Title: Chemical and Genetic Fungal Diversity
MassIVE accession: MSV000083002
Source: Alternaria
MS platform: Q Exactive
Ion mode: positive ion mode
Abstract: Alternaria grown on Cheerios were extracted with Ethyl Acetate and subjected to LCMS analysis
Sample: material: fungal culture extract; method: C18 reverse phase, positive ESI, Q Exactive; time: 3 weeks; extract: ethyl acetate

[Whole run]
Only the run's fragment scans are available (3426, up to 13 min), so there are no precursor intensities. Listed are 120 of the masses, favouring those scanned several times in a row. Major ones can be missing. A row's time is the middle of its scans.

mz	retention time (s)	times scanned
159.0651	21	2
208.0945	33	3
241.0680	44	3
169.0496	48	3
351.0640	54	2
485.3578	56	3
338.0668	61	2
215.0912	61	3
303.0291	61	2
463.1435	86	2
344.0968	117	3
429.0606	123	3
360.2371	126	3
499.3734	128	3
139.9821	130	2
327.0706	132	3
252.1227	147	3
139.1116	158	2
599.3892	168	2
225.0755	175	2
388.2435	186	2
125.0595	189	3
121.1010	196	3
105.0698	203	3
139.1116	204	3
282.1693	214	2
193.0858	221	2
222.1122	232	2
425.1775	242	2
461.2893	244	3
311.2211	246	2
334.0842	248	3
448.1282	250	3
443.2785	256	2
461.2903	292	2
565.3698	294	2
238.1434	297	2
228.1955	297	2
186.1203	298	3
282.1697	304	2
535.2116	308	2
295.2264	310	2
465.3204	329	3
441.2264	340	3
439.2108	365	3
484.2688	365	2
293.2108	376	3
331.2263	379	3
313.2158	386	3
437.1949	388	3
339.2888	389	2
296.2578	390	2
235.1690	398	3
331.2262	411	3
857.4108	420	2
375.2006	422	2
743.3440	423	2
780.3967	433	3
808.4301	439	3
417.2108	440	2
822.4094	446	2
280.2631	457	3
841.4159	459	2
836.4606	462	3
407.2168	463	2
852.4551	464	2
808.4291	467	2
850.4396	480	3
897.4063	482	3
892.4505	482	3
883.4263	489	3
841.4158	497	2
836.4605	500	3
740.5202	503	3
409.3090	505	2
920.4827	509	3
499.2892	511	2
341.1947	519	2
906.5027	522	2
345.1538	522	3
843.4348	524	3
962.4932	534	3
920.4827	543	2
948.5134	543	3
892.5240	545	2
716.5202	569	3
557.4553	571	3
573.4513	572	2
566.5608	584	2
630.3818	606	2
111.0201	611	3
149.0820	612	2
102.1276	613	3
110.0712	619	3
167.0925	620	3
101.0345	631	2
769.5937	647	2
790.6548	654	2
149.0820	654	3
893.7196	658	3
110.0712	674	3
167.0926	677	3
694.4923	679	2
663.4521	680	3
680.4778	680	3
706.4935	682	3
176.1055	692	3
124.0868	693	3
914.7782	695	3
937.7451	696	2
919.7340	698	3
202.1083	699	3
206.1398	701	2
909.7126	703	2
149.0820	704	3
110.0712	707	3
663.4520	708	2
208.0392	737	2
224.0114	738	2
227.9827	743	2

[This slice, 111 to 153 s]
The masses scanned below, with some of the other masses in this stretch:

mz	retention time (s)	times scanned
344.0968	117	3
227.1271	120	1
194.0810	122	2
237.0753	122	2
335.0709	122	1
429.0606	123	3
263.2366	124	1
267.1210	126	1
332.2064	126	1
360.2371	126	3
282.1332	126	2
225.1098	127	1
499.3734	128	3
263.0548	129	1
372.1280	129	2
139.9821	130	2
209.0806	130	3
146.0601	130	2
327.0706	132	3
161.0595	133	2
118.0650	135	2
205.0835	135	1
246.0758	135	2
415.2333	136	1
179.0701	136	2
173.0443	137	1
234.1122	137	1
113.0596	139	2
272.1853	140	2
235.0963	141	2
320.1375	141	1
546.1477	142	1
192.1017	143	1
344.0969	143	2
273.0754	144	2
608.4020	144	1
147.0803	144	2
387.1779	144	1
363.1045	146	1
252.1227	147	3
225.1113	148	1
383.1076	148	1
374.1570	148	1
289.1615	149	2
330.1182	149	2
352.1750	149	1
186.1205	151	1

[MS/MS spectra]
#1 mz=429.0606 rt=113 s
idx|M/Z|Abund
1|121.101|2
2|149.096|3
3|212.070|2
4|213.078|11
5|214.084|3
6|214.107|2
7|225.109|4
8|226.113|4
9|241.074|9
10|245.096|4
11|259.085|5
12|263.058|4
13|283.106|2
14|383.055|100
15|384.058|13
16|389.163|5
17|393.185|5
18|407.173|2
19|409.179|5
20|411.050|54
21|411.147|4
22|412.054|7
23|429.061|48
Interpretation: Neutral losses: H2O to 411.050, CH2O2 to 383.055.

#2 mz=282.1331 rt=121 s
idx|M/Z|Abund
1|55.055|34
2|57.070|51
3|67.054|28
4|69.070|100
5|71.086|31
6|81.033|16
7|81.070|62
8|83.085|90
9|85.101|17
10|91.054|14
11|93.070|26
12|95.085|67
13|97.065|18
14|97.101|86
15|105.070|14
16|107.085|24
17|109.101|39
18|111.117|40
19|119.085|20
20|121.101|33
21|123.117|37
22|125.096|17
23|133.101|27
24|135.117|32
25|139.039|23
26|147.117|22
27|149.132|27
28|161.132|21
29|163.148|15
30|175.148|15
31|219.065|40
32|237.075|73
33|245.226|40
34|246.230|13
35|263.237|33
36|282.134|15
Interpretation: Likely formula C14H16O5 ([M+NH4]+, ion C14H20NO5+).
Peak formulas, by exact mass:
  55.055: C4H7+
  57.070: C4H9+
  67.054: C5H7+
  69.070: C5H9+
  71.086: C5H11+
  81.033: C5H5O+
  81.070: C6H9+
  83.085: C6H11+
  85.101: C6H13+
  91.054: C7H7+
  93.070: C7H9+
  95.085: C7H11+
  97.065: C6H9O+
  97.101: C7H13+
  105.070: C8H9+
  107.085: C8H11+
  109.101: C8H13+
  111.117: C8H15+
  119.085: C9H11+
  121.101: C9H13+
  123.117: C9H15+
  125.096: C8H13O+
  133.101: C10H13+
  135.117: C10H15+
  139.039: C7H7O3+
  147.117: C11H15+
  149.132: C11H17+
  161.132: C12H17+
  163.148: C12H19+
  175.148: C13H19+
  219.065: C12H11O4+
  237.075: C12H13O5+ (C2H7N lost)
  282.134: precursor
Ranked candidates for C14H16O5 [M+NH4]+:
  ethyl 4,6-dimethoxy-3-methyl-1-benzofuran-2-carboxylate, CCOC(=O)c1oc2cc(OC)cc(OC)c2c1C (12%)
  CCOC(=O)c1c(C)oc2cc(OCC)c(O)cc12 (8%)
  ethyl 5,6-dimethoxy-2-methyl-1-benzofuran-3-carboxylate, CCOC(=O)c1c(C)oc2cc(OC)c(OC)cc12 (8%)
  something else (72%)

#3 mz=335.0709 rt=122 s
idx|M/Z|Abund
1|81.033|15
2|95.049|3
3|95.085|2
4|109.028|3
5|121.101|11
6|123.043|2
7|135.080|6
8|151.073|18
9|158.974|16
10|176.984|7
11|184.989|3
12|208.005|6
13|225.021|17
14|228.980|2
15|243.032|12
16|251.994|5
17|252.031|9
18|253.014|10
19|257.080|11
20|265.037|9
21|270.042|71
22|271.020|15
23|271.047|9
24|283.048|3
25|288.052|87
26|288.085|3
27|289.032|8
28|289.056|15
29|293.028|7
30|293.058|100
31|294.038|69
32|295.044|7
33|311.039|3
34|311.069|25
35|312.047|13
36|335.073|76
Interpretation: Fragments with one fitting formula: 135.080 C9H11O+, 121.101 C9H13+, 81.033 C5H5O+.

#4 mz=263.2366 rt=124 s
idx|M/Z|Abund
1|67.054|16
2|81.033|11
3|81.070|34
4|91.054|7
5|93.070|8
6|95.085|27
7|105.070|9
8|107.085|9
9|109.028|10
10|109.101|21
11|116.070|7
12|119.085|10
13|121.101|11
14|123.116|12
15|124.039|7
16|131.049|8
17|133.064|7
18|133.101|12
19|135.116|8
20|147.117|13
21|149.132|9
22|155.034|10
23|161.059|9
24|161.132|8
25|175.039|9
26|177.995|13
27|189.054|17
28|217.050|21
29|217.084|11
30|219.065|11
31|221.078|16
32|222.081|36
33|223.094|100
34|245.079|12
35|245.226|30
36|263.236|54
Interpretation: The ion is C18H31O+.

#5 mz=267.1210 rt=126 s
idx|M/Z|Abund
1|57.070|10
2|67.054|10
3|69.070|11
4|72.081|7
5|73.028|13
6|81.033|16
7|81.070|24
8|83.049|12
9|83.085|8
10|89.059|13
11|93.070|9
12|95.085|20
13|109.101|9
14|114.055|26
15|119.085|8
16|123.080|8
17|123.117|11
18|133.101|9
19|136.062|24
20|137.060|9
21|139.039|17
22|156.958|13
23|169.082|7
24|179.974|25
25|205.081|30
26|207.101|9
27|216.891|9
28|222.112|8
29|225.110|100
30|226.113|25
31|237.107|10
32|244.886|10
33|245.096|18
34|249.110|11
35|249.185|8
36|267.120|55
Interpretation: Ion formula probably C12H20NaO5+. A better scan would help confirm this.
Peak formulas, by exact mass:
  57.070: C4H9+
  67.054: C5H7+
  69.070: C5H9+
  73.028: C3H5O2+
  81.033: C5H5O+
  81.070: C6H9+
  83.049: C5H7O+
  83.085: C6H11+
  89.059: C4H9O2+
  93.070: C7H9+
  95.085: C7H11+
  109.101: C8H13+
  119.085: C9H11+
  123.080: C8H11O+
  123.117: C9H15+
  133.101: C10H13+
  137.060: C8H9O2+
  139.039: C7H7O3+
  207.101: C12H15O3+
  225.110: C10H18NaO4+ (C2H2O lost)
  249.110: C12H18NaO4+ (H2O lost)
  267.120: precursor

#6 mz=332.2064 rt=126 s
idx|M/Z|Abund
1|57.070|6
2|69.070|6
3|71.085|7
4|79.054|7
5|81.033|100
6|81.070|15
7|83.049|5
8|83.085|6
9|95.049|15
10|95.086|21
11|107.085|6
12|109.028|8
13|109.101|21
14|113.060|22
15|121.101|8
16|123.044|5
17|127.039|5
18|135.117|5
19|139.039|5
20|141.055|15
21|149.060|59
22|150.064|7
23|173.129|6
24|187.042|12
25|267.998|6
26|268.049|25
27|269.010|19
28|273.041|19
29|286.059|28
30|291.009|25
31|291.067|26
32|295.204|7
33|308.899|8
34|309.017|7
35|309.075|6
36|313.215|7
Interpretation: Ion formula probably C16H30NO6+. A better scan would help confirm this.
Peak formulas, by exact mass:
  57.070: C4H9+
  69.070: C5H9+
  71.085: C5H11+
  79.054: C6H7+
  81.033: C5H5O+
  81.070: C6H9+
  83.049: C5H7O+
  83.085: C6H11+
  95.049: C6H7O+
  95.086: C7H11+
  107.085: C8H11+
  109.028: C6H5O2+
  109.101: C8H13+
  113.060: C6H9O2+
  121.101: C9H13+
  123.044: C7H7O2+
  127.039: C6H7O3+
  135.117: C10H15+
  139.039: C7H7O3+
  141.055: C7H9O3+
  149.060: C9H9O2+

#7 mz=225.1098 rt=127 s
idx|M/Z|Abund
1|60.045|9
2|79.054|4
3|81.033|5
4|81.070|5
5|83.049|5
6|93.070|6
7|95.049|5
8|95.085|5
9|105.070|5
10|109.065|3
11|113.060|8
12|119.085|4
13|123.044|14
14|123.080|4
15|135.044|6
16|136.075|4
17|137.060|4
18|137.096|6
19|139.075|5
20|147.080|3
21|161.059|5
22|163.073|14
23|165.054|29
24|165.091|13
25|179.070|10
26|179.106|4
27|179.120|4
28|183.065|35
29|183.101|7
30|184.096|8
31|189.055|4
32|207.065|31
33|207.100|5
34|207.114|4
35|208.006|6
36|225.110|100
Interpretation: Ion formula probably C10H18NaO4+. A better scan would help confirm this.

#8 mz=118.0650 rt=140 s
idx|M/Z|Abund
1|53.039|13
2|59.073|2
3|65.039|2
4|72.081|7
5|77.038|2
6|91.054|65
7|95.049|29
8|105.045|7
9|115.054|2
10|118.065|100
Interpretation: The ion is C8H8N+.
Peak formulas, by exact mass:
  53.039: C4H5+ (C4H3N lost)
  91.054: C7H7+ (HCN lost)
  118.065: precursor

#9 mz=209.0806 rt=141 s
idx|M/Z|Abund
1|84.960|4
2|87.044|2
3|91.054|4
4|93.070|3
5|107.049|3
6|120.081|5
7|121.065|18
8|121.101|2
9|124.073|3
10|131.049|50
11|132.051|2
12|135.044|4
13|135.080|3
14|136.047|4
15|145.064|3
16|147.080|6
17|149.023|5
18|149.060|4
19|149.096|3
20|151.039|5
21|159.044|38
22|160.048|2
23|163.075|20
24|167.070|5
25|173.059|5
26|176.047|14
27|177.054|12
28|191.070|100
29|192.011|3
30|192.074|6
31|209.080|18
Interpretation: The ion is C11H13O4+. May be an in-source fragment.
Peak formulas, by exact mass:
  121.065: C8H9O+ (C3H4O3 lost)
  131.049: C9H7O+ (C2H6O3 lost)
  147.080: C10H11O+ (CH2O3 lost)
  149.023: C8H5O3+ (C3H8O lost)
  149.060: C9H9O2+ (C2H4O2 lost)
  151.039: C8H7O3+ (C3H6O lost)
  159.044: C10H7O2+
  163.075: C10H11O2+ (CH2O2 lost)
  167.070: C9H11O3+ (C2H2O lost)
  173.059: C11H9O2+ (2 H2O lost)
  176.047: C10H8O3+•
  177.054: C10H9O3+ (CH4O lost)
  191.070: C11H11O3+ (H2O lost)
  209.080: precursor

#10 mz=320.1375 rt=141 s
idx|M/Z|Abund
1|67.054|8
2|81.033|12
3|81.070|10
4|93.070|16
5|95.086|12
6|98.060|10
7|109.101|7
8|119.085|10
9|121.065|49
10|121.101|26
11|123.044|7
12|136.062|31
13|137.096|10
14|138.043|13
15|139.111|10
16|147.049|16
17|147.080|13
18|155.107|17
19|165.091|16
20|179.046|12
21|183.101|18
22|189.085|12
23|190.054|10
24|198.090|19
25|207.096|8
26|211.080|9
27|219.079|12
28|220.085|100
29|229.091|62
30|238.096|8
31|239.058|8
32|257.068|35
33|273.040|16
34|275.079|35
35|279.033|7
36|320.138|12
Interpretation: Neutral losses: C2H7N to 275.079. Fragments with one fitting formula: 165.091 C10H13O2+, 155.107 C9H15O2+, 139.111 C9H15O+, 137.096 C9H13O+, 136.062 C5H6N5+, 123.044 C7H7O2+, 121.101 C9H13+, 121.065 C8H9O+, 119.085 C9H11+, 109.101 C8H13+, 98.060 C5H8NO+, 95.086 C7H11+, 93.070 C7H9+, 81.070 C6H9+, 81.033 C5H5O+, 67.054 C5H7+. Commonly read as 136.062 (protonated adenine), though other structures fit.

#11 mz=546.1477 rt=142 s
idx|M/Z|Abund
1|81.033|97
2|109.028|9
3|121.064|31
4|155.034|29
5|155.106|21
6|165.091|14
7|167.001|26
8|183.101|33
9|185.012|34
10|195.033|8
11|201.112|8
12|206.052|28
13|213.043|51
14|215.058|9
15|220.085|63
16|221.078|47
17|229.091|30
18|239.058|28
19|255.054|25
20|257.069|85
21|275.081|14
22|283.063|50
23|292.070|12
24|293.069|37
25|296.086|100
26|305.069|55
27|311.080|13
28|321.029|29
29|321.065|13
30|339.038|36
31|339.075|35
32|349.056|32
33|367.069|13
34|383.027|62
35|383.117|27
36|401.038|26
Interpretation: Fragments with one fitting formula: 165.091 C10H13O2+, 155.106 C9H15O2+, 155.034 C7H7O4+, 121.064 C8H9O+, 109.028 C6H5O2+, 81.033 C5H5O+.

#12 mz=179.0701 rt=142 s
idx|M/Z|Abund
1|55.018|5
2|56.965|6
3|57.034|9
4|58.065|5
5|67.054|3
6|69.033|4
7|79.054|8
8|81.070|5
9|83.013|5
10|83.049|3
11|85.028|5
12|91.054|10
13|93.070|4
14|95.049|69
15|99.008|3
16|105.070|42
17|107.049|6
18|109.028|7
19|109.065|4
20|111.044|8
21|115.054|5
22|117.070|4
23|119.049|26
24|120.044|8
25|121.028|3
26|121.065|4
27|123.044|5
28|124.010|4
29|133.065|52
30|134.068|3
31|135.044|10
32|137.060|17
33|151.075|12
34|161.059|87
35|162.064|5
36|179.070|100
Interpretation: Likely formula C10H10O3 ([M+H]+, ion C10H11O3+).
Peak formulas, by exact mass:
  55.018: C3H3O+
  57.034: C3H5O+
  69.033: C4H5O+
  79.054: C6H7+
  81.070: C6H9+ (C4H2O3 lost)
  83.013: C4H3O2+ (C6H8O lost)
  85.028: C4H5O2+ (C6H6O lost)
  91.054: C7H7+ (C3H4O3 lost)
  93.070: C7H9+ (C3H2O3 lost)
  95.049: C6H7O+ (C4H4O2 lost)
  105.070: C8H9+ (C2H2O3 lost)
  107.049: C7H7O+ (C3H4O2 lost)
  109.028: C6H5O2+ (C4H6O lost)
  109.065: C7H9O+ (C3H2O2 lost)
  111.044: C6H7O2+ (C4H4O lost)
  115.054: C9H7+ (CH2O2 + H2O lost)
  117.070: C9H9+ (CH2O3 lost)
  119.049: C8H7O+ (C2H4O2 lost)
  121.065: C8H9O+ (C2H2O2 lost)
  123.044: C7H7O2+ (C3H4O lost)
  133.065: C9H9O+ (CH2O2 lost)
  135.044: C8H7O2+ (C2H4O lost)
  137.060: C8H9O2+ (C2H2O lost)
  151.075: C9H11O2+ (CO lost)
  161.059: C10H9O2+ (H2O lost)
  179.070: precursor

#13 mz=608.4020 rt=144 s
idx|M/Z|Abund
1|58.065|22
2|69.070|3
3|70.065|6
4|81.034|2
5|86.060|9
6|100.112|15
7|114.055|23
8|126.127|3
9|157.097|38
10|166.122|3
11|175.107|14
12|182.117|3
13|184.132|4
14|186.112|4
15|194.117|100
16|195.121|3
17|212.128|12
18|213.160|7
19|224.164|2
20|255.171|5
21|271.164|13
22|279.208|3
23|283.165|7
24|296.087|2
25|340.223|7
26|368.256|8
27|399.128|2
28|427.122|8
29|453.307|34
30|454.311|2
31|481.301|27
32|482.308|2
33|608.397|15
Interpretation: Likely formula C31H53N5O7 ([M+H]+, ion C31H54N5O7+). Likely class: Peptidomimetics.
Peak formulas, by exact mass:
  58.065: C3H8N+
  70.065: C4H8N+
  86.060: C4H8NO+
  100.112: C6H14N+
  114.055: C5H8NO2+
  157.097: C7H13N2O2+
  175.107: C7H15N2O3+
  186.112: C9H16NO3+
  194.117: C11H16NO2+
  212.128: C11H18NO3+
  213.160: C11H21N2O2+
  255.171: C13H23N2O3+
  271.164: C11H21N5O3+•
  283.165: C14H23N2O4+
  340.223: C17H30N3O4+
  453.307: C23H41N4O5+
  481.301: C24H41N4O6+
  608.397: precursor
Ranked candidates for C31H53N5O7 [M+H]+:
  CCC(C)C1NC(=O)C2CCCN2C(=O)C(C(C)CC)OC(=O)CCNC(=O)C(C)N(C)C(=O)C(C(C)CC)N(C)C1=O (7%)
  CCC(C)C1N=C(O)C2CCCN2C(=O)C(CC(C)C)OC(=O)CCN=C(O)C(C)N(C)C(=O)C(C(C)CC)N(C)C1=O (6%)
  something else (87%)

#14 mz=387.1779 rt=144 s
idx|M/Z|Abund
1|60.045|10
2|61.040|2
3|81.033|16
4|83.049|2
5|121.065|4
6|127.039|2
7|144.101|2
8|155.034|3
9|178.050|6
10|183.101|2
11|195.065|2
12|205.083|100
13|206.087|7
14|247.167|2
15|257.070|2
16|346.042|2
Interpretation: Fragments with one fitting formula: 81.033 C5H5O+, 60.045 C2H6NO+.

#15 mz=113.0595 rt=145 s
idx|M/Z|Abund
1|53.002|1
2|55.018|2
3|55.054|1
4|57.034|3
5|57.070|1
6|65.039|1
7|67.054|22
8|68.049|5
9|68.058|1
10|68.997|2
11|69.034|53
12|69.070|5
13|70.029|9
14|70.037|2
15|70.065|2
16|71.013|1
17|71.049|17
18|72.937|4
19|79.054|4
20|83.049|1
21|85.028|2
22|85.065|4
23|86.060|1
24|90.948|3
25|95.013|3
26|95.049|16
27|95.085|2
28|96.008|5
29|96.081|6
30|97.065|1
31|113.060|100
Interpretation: The ion is C6H9O2+.
Peak formulas, by exact mass:
  57.034: C3H5O+ (C3H4O lost)
  67.054: C5H7+ (CH2O2 lost)
  69.034: C4H5O+ (C2H4O lost)
  69.070: C5H9+ (CO2 lost)
  71.049: C4H7O+ (C2H2O lost)
  85.065: C5H9O+ (CO lost)
  95.049: C6H7O+ (H2O lost)
  113.060: precursor
Ranked candidates for C6H10O3 [M+H-H2O]+:
  (Hydroxyethyl)methacrylate, C=C(C)C(=O)OCCO (14%)
  something else (86%)

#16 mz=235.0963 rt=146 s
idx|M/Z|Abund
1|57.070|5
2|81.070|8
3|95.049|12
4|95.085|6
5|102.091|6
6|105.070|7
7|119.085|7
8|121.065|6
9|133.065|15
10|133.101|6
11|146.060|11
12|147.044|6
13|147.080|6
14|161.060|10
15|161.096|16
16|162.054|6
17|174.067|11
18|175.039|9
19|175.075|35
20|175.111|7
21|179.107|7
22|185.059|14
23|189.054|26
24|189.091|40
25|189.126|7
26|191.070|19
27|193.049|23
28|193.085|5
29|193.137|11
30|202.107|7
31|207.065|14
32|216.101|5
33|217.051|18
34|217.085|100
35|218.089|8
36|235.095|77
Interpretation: Likely formula C13H14O4 ([M+H]+, ion C13H15O4+).
Peak formulas, by exact mass:
  57.070: C4H9+
  81.070: C6H9+
  95.049: C6H7O+
  95.085: C7H11+
  105.070: C8H9+
  119.085: C9H11+
  121.065: C8H9O+
  133.065: C9H9O+
  133.101: C10H13+
  147.044: C9H7O2+ (C4H8O2 lost)
  147.080: C10H11O+ (C3H4O3 lost)
  161.060: C10H9O2+ (C3H6O2 lost)
  161.096: C11H13O+ (C2H2O3 lost)
  174.067: C11H10O2+•
  175.039: C10H7O3+ (C3H8O lost)
  175.075: C11H11O2+ (C2H4O2 lost)
  179.107: C11H15O2+ (C2O2 lost)
  185.059: C12H9O2+
  189.054: C11H9O3+ (C2H6O lost)
  189.091: C12H13O2+ (CH2O2 lost)
  191.070: C11H11O3+ (C2H4O lost)
  193.049: C10H9O4+ (C3H6 lost)
  193.085: C11H13O3+ (C2H2O lost)
  207.065: C11H11O4+ (C2H4 lost)
  217.085: C13H13O3+ (H2O lost)
  235.095: precursor

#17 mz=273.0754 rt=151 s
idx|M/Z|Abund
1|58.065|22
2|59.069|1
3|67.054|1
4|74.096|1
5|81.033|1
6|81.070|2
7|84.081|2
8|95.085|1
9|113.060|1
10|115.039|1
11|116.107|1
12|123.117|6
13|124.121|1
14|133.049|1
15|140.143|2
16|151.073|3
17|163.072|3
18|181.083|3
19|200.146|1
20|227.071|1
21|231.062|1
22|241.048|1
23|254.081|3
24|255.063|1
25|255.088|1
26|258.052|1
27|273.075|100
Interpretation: Ion formula probably C15H13O5+. A better scan would help confirm this.

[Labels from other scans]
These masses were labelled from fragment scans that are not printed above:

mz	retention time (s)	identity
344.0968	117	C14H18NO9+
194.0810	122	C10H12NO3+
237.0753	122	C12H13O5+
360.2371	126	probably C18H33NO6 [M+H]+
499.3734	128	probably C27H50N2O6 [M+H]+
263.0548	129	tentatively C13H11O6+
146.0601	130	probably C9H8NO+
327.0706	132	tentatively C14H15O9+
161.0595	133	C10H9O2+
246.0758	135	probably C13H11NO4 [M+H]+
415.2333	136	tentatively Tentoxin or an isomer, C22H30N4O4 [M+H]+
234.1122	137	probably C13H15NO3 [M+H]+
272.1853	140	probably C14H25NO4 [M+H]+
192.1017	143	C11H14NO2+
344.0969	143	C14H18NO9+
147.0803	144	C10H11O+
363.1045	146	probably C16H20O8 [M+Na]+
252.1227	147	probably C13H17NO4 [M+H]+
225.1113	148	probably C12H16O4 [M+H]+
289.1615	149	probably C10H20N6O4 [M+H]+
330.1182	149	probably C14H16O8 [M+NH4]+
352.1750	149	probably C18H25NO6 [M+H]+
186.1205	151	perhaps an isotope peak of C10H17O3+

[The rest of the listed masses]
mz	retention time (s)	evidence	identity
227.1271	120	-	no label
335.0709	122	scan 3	no label
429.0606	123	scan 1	no label
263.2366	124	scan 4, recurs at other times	probably C18H31O+ (perhaps background, or a peak's tail)
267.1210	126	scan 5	tentatively C12H20NaO5+
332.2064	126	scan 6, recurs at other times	tentatively C16H30NO6+ (perhaps background, or a peak's tail)
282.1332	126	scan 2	probably C14H16O5 [M+NH4]+
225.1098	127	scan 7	tentatively C10H18NaO4+
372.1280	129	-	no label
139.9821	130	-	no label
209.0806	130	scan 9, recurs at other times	C11H13O4+ (perhaps background, or a peak's tail)
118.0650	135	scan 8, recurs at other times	C8H8N+ (perhaps background, or a peak's tail)
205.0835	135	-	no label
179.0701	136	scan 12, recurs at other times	probably C10H10O3 [M+H]+ (perhaps background, or a peak's tail)
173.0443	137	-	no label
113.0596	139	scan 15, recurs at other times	C6H9O2+ (perhaps background, or a peak's tail)
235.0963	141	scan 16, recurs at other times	probably C13H14O4 [M+H]+ (perhaps background, or a peak's tail)
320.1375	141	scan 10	no label
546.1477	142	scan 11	no label
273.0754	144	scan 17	tentatively C15H13O5+
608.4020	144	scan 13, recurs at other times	probably C31H53N5O7 [M+H]+ (perhaps background, or a peak's tail)
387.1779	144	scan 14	no label
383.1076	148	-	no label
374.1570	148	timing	probably [M+Na]+ of the molecule that gives 352.1750 (C18H25NO6)

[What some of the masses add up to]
- At 149 s, 2 masses probably come from one molecule, C18H25NO6: 352.1750 [M+H]+ and 374.1570 [M+Na]+.